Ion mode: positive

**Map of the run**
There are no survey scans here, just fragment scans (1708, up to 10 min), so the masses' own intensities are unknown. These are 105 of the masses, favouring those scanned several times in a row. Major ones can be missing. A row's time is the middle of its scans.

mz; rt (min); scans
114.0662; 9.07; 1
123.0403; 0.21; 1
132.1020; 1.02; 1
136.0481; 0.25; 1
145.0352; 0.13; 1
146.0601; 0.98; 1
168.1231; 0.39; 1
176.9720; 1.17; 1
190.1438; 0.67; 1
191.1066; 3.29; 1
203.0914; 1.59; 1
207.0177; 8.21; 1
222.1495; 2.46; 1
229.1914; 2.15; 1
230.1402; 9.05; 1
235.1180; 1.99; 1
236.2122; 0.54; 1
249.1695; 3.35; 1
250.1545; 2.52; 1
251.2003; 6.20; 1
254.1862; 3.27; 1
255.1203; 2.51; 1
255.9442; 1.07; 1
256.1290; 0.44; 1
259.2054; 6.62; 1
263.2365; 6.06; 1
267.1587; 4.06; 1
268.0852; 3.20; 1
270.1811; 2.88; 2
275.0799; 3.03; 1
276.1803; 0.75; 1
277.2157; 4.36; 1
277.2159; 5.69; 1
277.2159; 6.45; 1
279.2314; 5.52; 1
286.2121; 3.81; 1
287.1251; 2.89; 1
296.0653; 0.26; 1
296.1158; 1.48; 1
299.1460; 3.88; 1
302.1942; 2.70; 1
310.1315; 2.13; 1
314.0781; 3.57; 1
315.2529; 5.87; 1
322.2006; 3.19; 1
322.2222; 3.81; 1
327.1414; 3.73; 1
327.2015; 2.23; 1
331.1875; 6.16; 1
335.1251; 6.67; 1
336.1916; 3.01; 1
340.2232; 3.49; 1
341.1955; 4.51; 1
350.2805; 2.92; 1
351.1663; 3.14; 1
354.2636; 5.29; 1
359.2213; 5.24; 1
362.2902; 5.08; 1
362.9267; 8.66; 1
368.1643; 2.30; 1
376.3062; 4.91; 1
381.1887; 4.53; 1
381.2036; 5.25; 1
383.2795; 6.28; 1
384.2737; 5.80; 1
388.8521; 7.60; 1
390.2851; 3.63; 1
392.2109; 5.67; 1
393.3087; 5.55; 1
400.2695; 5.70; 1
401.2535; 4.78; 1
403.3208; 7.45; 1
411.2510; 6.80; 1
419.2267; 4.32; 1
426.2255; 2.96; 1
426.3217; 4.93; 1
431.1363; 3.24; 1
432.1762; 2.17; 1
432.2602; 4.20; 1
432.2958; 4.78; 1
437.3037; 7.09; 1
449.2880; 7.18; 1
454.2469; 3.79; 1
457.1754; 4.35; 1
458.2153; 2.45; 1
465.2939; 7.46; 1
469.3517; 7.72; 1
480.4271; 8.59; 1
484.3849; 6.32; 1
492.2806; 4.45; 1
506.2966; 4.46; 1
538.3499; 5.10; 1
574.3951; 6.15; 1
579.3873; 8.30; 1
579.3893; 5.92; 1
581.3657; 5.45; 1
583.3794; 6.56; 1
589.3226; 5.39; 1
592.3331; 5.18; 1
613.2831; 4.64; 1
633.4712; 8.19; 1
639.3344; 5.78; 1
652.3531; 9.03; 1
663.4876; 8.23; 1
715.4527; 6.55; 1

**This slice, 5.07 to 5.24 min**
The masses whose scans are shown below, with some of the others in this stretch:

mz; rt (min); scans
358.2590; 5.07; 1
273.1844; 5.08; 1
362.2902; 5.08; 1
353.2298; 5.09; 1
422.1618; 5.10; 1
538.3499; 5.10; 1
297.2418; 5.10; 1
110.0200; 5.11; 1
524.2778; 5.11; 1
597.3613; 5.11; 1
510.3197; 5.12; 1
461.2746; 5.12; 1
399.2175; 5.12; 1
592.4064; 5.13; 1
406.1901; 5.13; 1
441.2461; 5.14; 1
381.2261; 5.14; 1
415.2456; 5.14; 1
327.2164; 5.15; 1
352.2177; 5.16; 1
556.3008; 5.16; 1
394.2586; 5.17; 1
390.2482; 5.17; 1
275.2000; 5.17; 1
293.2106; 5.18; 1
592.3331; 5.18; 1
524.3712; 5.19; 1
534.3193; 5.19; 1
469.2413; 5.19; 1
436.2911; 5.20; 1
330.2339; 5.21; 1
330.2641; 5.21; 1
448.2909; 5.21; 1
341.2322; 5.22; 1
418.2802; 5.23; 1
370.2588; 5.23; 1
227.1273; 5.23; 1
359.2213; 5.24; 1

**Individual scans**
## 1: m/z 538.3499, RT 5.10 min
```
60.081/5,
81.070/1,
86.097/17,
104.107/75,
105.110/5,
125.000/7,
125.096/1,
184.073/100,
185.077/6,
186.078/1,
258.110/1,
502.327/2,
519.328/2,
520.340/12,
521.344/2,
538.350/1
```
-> [M+H]+ of LPC 18:1;O, C26H52NO8P.
Assigned peaks:
- 60.081: C3H10N+
- 86.097: C5H12N+
- 104.107: C5H14NO+
- 125.000: C2H6O4P+
- 184.073: C5H15NO4P+
- 520.340: C26H51NO7P+
- 538.350: precursor

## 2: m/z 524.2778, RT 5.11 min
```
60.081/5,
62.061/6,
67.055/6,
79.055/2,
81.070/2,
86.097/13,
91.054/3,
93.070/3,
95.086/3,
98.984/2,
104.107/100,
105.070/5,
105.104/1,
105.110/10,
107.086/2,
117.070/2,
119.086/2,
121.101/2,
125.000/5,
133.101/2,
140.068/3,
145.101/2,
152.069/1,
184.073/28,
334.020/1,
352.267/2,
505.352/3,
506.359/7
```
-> Fragments with one fitting formula: 105.070 C8H9+, 104.107 C5H14NO+, 86.097 C5H12N+, 67.055 C5H7+, 62.061 C2H8NO+, 60.081 C3H10N+. Often a marker: 104.107 (choline); isomers are possible. Formula candidates: C27H43NO7P+ 0.43.

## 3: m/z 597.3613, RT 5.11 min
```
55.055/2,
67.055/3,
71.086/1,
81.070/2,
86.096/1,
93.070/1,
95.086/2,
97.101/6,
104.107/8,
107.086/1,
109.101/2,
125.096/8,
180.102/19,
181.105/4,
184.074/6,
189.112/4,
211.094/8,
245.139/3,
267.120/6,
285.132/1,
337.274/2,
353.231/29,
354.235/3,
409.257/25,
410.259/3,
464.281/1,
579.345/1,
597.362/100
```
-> Likely formula C30H54O10 ([M+Na]+, ion C30H54NaO10+).
Assigned peaks:
- 55.055: C4H7+
- 67.055: C5H7+
- 71.086: C5H11+
- 81.070: C6H9+
- 93.070: C7H9+
- 95.086: C7H11+
- 97.101: C7H13+
- 107.086: C8H11+
- 109.101: C8H13+
- 125.096: C8H13O+
- 189.112: C9H17O4+
- 211.094: C9H16NaO4+
- 245.139: C12H21O5+
- 267.120: C12H20NaO5+
- 337.274: C21H37O3+
- 597.362: precursor

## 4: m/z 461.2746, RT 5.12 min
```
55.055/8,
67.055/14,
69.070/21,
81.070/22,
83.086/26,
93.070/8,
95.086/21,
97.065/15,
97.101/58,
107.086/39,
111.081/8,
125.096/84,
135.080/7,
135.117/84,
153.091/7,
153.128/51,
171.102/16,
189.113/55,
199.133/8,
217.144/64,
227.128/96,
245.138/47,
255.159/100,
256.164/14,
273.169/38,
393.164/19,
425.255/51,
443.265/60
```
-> Tentative composition C23H41O9+.
Assigned peaks:
- 55.055: C4H7+
- 67.055: C5H7+
- 69.070: C5H9+
- 81.070: C6H9+
- 83.086: C6H11+
- 93.070: C7H9+
- 95.086: C7H11+
- 97.065: C6H9O+
- 97.101: C7H13+
- 107.086: C8H11+
- 111.081: C7H11O+
- 125.096: C8H13O+
- 135.080: C9H11O+
- 135.117: C10H15+
- 153.091: C9H13O2+
- 153.128: C10H17O+
- 171.102: C9H15O3+
- 189.113: C9H17O4+
- 199.133: C11H19O3+
- 217.144: C11H21O4+
- 227.128: C12H19O4+
- 245.138: C12H21O5+
- 255.159: C14H23O4+
- 273.169: C14H25O5+
- 425.255: C23H37O7+
- 443.265: C23H39O8+

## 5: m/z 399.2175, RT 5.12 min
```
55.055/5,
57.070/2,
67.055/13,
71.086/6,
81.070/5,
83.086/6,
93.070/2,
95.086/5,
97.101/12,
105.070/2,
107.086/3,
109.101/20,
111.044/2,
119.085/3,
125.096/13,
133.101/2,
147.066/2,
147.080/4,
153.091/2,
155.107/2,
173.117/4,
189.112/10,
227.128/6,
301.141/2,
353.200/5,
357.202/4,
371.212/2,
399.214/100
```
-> Fragments with one fitting formula: 133.101 C10H13+, 125.096 C8H13O+, 119.085 C9H11+, 109.101 C8H13+, 107.086 C8H11+, 105.070 C8H9+, 97.101 C7H13+, 95.086 C7H11+, 93.070 C7H9+, 83.086 C6H11+, 81.070 C6H9+, 71.086 C5H11+, 67.055 C5H7+, 57.070 C4H9+, 55.055 C4H7+. Formula candidates: C24H31O5+ 0.43.

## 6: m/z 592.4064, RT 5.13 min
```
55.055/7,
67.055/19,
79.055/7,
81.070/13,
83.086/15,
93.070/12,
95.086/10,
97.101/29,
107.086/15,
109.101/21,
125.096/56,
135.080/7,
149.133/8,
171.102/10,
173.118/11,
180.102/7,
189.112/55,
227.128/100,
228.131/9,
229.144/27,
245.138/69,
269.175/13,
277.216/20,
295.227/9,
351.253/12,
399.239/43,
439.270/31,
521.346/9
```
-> Appears at about the same time as scan 3, and the two masses fit one molecule, C30H54O10, as [M+Na]+ there and [M+NH4]+ here. That would make the ion C30H58NO10+.
Assigned peaks:
- 55.055: C4H7+
- 67.055: C5H7+
- 79.055: C6H7+
- 81.070: C6H9+
- 83.086: C6H11+
- 93.070: C7H9+
- 95.086: C7H11+
- 97.101: C7H13+
- 107.086: C8H11+
- 109.101: C8H13+
- 125.096: C8H13O+
- 135.080: C9H11O+
- 149.133: C11H17+
- 171.102: C9H15O3+
- 173.118: C9H17O3+
- 180.102: C10H14NO2+
- 189.112: C9H17O4+
- 227.128: C12H19O4+
- 229.144: C12H21O4+
- 245.138: C12H21O5+
- 269.175: C15H25O4+
- 277.216: C18H29O2+
- 295.227: C18H31O3+
- 521.346: C30H49O7+

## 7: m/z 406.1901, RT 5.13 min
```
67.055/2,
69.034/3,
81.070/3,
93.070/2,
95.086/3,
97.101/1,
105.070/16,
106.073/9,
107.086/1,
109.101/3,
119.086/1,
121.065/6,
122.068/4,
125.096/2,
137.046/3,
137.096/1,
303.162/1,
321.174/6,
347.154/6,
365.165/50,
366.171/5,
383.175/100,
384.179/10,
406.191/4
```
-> Fragments with one fitting formula: 121.065 C8H9O+, 105.070 C8H9+.

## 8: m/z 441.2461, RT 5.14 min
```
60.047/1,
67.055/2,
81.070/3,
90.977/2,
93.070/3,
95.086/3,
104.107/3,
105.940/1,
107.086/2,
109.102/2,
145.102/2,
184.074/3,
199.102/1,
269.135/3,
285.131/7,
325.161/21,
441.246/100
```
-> Fragments with one fitting formula: 145.102 C11H13+, 109.102 C8H13+, 107.086 C8H11+, 104.107 C5H14NO+, 95.086 C7H11+, 93.070 C7H9+, 81.070 C6H9+, 67.055 C5H7+. Often a marker: 104.107 (choline); isomers are possible.

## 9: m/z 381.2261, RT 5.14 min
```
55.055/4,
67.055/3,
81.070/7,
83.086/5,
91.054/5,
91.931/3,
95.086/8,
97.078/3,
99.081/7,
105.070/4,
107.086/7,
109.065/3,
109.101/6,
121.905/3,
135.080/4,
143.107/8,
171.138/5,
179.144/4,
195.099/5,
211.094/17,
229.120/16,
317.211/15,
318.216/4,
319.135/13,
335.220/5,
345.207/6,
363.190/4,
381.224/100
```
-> Mass differences fit 2 H2O to 345.207, CH2O2 to 335.220, CH2O2 + H2O to 317.211. Fragments with one fitting formula: 143.107 C8H15O2+, 109.101 C8H13+, 107.086 C8H11+, 105.070 C8H9+, 99.081 C6H11O+, 95.086 C7H11+, 91.054 C7H7+, 83.086 C6H11+, 81.070 C6H9+, 67.055 C5H7+, 55.055 C4H7+. Often a marker: 91.054 (benzyl or tropylium); isomers are possible.

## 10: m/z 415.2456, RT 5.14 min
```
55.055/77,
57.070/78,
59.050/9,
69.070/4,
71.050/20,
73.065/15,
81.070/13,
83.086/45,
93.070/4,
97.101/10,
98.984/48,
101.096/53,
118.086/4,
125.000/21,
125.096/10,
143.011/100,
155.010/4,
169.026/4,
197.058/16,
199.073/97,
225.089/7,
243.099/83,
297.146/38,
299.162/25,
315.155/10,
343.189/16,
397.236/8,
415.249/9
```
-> Likely formula C18H39O8P ([M+H]+, ion C18H40O8P+).
Possible structures for C18H39O8P [M+H]+ (probability):
- bis(2-butoxyethyl) 2-(3-hydroxybutoxy)ethyl phosphate, CCCCOCCOP(=O)(OCCOCCCC)OCCOCCC(C)O 0.24
- bis(2-butoxyethyl) 2-(4-hydroxybutoxy)ethyl phosphate, CCCCOCCOP(=O)(OCCOCCCC)OCCOCCCCO 0.03
- bis(2-butoxyethyl) 2-(2-hydroxybutoxy)ethyl phosphate, CCCCOCCOP(=O)(OCCOCCCC)OCCOCC(O)CC (in silico) 0.03
- other 0.70
Assigned peaks:
- 55.055: C4H7+
- 57.070: C4H9+
- 59.050: C3H7O+
- 71.050: C4H7O+
- 73.065: C4H9O+
- 81.070: C6H9+
- 83.086: C6H11+
- 97.101: C7H13+
- 98.984: H4O4P+
- 101.096: C6H13O+
- 125.000: C2H6O4P+
- 125.096: C8H13O+
- 143.011: C2H8O5P+
- 197.058: C6H14O5P+
- 199.073: C6H16O5P+
- 225.089: C8H18O5P+
- 243.099: C8H20O6P+
- 297.146: C12H26O6P+
- 299.162: C12H28O6P+
- 343.189: C14H32O7P+
- 397.236: C18H38O7P+
- 415.249: precursor

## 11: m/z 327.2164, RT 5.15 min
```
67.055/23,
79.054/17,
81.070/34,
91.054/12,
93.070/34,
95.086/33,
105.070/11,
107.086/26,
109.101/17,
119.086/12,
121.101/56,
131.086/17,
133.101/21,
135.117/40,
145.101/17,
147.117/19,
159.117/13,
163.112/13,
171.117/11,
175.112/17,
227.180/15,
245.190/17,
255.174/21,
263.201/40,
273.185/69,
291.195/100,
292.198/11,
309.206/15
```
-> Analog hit: FA 18:2;O3 | [M+H-H2O]+ | delta +15.9949 | +O. Ion formula C18H31O5+. Likely change: an extra oxygen (hydroxylated or oxidized form). The link is tentative.
Assigned peaks:
- 67.055: C5H7+
- 79.054: C6H7+
- 81.070: C6H9+
- 91.054: C7H7+
- 93.070: C7H9+
- 95.086: C7H11+
- 105.070: C8H9+
- 107.086: C8H11+
- 109.101: C8H13+
- 119.086: C9H11+
- 121.101: C9H13+
- 131.086: C10H11+
- 133.101: C10H13+
- 135.117: C10H15+
- 145.101: C11H13+
- 147.117: C11H15+
- 159.117: C12H15+
- 163.112: C11H15O+
- 171.117: C13H15+
- 175.112: C12H15O+
- 245.190: C17H25O+
- 255.174: C18H23O+
- 273.185: C18H25O2+
- 291.195: C18H27O3+
- 309.206: C18H29O4+

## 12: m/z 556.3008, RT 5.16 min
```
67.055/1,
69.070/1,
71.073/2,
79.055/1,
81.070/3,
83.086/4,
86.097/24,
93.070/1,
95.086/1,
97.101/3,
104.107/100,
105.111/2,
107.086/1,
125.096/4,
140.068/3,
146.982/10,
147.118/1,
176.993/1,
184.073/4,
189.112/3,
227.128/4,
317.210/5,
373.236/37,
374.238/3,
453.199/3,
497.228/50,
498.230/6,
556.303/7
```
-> Likely formula C26H48NO8P ([M+Na]+, ion C26H48NNaO8P+).
Possible structures for C26H48NO8P [M+Na]+ (probability):
- CCCCCc1oc(CCCCCCC(=O)OCC(O)COP(=O)([O-])OCC[N+](C)(C)C)c(C)c1C (in silico) 0.12
- CCCCCc1oc(CCCCCCC(=O)OC(CO)COP(=O)([O-])OCC[N+](C)(C)C)c(C)c1C (in silico) 0.05
- other 0.83
Assigned peaks:
- 83.086: C6H11+
- 86.097: C5H12N+
- 104.107: C5H14NO+
- 146.982: C2H5NaO4P+
- 497.228: C23H39NaO8P+
- 556.303: precursor

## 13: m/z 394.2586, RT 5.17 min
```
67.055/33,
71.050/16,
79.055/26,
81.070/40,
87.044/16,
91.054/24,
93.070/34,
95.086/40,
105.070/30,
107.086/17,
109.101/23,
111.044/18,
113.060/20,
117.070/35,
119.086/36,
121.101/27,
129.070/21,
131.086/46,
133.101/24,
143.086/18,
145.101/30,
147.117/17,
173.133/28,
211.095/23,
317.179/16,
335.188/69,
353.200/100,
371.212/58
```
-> Ion formula C22H36NO5+; adduct and structure open.
Assigned peaks:
- 67.055: C5H7+
- 71.050: C4H7O+
- 79.055: C6H7+
- 81.070: C6H9+
- 87.044: C4H7O2+
- 91.054: C7H7+
- 93.070: C7H9+
- 95.086: C7H11+
- 105.070: C8H9+
- 107.086: C8H11+
- 109.101: C8H13+
- 111.044: C6H7O2+
- 113.060: C6H9O2+
- 117.070: C9H9+
- 119.086: C9H11+
- 121.101: C9H13+
- 129.070: C10H9+
- 131.086: C10H11+
- 133.101: C10H13+
- 143.086: C11H11+
- 145.101: C11H13+
- 147.117: C11H15+
- 173.133: C13H17+

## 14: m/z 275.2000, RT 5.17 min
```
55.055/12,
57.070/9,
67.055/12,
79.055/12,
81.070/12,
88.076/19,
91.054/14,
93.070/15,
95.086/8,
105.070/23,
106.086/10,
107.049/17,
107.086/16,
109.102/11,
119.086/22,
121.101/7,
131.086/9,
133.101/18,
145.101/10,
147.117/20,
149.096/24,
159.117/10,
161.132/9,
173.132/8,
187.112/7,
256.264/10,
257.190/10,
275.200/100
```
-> Mass differences fit H2O to 257.190. Fragments with one fitting formula: 173.132 C13H17+, 161.132 C12H17+, 159.117 C12H15+, 149.096 C10H13O+, 147.117 C11H15+, 145.101 C11H13+, 133.101 C10H13+, 131.086 C10H11+, 121.101 C9H13+, 119.086 C9H11+, 109.102 C8H13+, 107.086 C8H11+, 107.049 C7H7O+, 105.070 C8H9+, 95.086 C7H11+, 93.070 C7H9+, 91.054 C7H7+, 81.070 C6H9+, 79.055 C6H7+, 67.055 C5H7+, 57.070 C4H9+, 55.055 C4H7+. Often a marker: 91.054 (benzyl or tropylium); isomers are possible.

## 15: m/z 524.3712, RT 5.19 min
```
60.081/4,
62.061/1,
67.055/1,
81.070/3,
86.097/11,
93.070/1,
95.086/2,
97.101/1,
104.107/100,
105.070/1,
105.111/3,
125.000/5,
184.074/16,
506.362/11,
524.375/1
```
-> Ion formula C26H55NO7P+; adduct and structure open.
Assigned peaks:
- 86.097: C5H12N+
- 104.107: C5H14NO+
- 125.000: C2H6O4P+
- 184.074: C5H15NO4P+
- 506.362: C26H53NO6P+
- 524.375: precursor

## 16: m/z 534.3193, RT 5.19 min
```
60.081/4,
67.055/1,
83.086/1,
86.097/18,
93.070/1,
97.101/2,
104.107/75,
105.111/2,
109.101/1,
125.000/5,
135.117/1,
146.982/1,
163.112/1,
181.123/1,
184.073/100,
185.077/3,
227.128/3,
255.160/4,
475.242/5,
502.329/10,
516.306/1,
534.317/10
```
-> Appears at about the same time as scan 12, and together they fit one molecule, C26H48NO8P, as [M+Na]+ there and [M+H]+ here. Likely the lipid PC 18:2 (C26H48NO8P, [M+H]+).
Assigned peaks:
- 60.081: C3H10N+
- 86.097: C5H12N+
- 104.107: C5H14NO+
- 125.000: C2H6O4P+
- 184.073: C5H15NO4P+
- 534.317: precursor

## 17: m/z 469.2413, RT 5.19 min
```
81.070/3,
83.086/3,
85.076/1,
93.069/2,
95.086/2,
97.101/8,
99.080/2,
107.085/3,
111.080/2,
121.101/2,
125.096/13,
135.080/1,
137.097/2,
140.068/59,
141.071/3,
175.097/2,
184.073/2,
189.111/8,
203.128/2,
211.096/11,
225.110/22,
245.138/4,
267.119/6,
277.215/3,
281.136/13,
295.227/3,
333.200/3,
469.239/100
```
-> Fragments with one fitting formula: 125.096 C8H13O+, 97.101 C7H13+, 83.086 C6H11+.

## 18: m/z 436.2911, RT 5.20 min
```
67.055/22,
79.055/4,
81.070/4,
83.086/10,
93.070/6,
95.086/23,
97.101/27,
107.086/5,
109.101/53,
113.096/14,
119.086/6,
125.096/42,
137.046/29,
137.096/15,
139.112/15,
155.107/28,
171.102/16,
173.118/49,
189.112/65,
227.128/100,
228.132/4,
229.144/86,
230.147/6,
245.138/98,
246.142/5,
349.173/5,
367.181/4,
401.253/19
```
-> Mass differences fit H2O + NH3 to 401.253. Formula candidates: C21H42NO8+ 0.71. If right, neutral C21H38O8, [M+NH4]+. If C21H42NO8+: peaks explained: 401.253 C21H37O7+, 245.138 C12H21O5+, 229.144 C12H21O4+, 227.128 C12H19O4+, 189.112 C9H17O4+, 173.118 C9H17O3+, 171.102 C9H15O3+, 155.107 C9H15O2+, 139.112 C9H15O+, 137.096 C9H13O+, 125.096 C8H13O+, 119.086 C9H11+, 113.096 C7H13O+, 109.101 C8H13+, 107.086 C8H11+, 97.101 C7H13+, 95.086 C7H11+, 93.070 C7H9+, 83.086 C6H11+, 81.070 C6H9+, 67.055 C5H7+.

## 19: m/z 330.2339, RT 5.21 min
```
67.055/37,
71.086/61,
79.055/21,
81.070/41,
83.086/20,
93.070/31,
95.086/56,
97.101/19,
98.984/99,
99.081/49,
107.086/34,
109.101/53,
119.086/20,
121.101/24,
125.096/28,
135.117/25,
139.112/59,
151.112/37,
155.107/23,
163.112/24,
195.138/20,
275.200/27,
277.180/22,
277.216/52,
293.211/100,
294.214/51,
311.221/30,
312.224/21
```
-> Mass differences fit H2O to 312.224, 2 H2O to 294.214. Fragments with one fitting formula: 125.096 C8H13O+, 121.101 C9H13+, 119.086 C9H11+, 109.101 C8H13+, 107.086 C8H11+, 99.081 C6H11O+, 97.101 C7H13+, 95.086 C7H11+, 93.070 C7H9+, 83.086 C6H11+, 81.070 C6H9+, 79.055 C6H7+, 71.086 C5H11+, 67.055 C5H7+.

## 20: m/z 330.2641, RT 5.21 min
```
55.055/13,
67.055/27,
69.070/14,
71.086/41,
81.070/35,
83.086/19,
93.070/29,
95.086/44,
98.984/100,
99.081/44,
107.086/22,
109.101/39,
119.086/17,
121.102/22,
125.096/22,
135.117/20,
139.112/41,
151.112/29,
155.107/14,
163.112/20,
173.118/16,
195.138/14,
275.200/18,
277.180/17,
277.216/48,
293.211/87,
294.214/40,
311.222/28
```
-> Tentative composition C18H36NO4+.
Assigned peaks:
- 55.055: C4H7+
- 67.055: C5H7+
- 69.070: C5H9+
- 71.086: C5H11+
- 81.070: C6H9+
- 83.086: C6H11+
- 93.070: C7H9+
- 95.086: C7H11+
- 99.081: C6H11O+
- 107.086: C8H11+
- 109.101: C8H13+
- 119.086: C9H11+
- 121.102: C9H13+
- 125.096: C8H13O+
- 135.117: C10H15+
- 139.112: C9H15O+
- 151.112: C10H15O+
- 155.107: C9H15O2+
- 163.112: C11H15O+
- 173.118: C9H17O3+
- 277.216: C18H29O2+

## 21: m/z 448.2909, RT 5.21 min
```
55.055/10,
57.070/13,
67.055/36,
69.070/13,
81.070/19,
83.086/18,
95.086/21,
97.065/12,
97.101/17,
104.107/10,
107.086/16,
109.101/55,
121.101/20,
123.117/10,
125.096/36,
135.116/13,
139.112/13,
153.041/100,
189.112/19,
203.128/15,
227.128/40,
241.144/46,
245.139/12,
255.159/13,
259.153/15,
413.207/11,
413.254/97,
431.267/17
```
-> Mass differences fit H2O + NH3 to 413.254. Fragments with one fitting formula: 139.112 C9H15O+, 135.116 C10H15+, 125.096 C8H13O+, 123.117 C9H15+, 121.101 C9H13+, 109.101 C8H13+, 107.086 C8H11+, 104.107 C5H14NO+, 97.101 C7H13+, 95.086 C7H11+, 83.086 C6H11+, 81.070 C6H9+, 69.070 C5H9+, 67.055 C5H7+, 57.070 C4H9+, 55.055 C4H7+.

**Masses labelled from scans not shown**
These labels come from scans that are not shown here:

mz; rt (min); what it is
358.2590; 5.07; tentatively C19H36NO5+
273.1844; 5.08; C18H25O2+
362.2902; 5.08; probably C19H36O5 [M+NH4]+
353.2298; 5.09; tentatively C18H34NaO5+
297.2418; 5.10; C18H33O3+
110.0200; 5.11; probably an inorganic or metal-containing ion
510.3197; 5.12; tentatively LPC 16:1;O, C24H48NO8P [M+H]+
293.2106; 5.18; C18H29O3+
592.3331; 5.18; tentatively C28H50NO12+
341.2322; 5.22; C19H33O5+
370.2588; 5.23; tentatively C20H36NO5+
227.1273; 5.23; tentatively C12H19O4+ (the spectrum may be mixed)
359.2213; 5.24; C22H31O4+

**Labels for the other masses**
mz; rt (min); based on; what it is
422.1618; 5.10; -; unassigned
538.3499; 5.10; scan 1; LPC 18:1;O, C26H52NO8P [M+H]+
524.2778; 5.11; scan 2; unassigned
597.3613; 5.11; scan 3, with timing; probably [M+Na]+ of the molecule that gives 592.4064 (C30H54O10)
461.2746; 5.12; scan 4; tentatively C23H41O9+
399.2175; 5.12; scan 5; unassigned
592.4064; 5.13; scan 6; probably C30H54O10 [M+NH4]+
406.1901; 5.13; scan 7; unassigned
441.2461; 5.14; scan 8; unassigned
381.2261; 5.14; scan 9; unassigned
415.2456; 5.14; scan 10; probably C18H39O8P [M+H]+
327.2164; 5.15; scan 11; C18H31O5+
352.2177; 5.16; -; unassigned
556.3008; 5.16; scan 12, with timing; probably [M+Na]+ of the molecule that gives 534.3193 (likely PC 18:2)
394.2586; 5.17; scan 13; C22H36NO5+
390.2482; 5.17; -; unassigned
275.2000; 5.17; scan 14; unassigned
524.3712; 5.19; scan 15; C26H55NO7P+
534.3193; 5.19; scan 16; likely PC 18:2, C26H48NO8P [M+H]+
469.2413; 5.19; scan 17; unassigned
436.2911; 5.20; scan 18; unassigned
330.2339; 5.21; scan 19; unassigned
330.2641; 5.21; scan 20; tentatively C18H36NO4+
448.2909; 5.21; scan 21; unassigned
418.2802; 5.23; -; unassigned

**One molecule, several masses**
- At 5.13 min, 2 masses probably come from one molecule, C30H54O10: 592.4064 [M+NH4]+ and 597.3613 [M+Na]+.
- At 5.19 min, 2 masses probably come from one molecule, likely PC 18:2 (C26H48NO8P): 534.3193 [M+H]+ and 556.3008 [M+Na]+.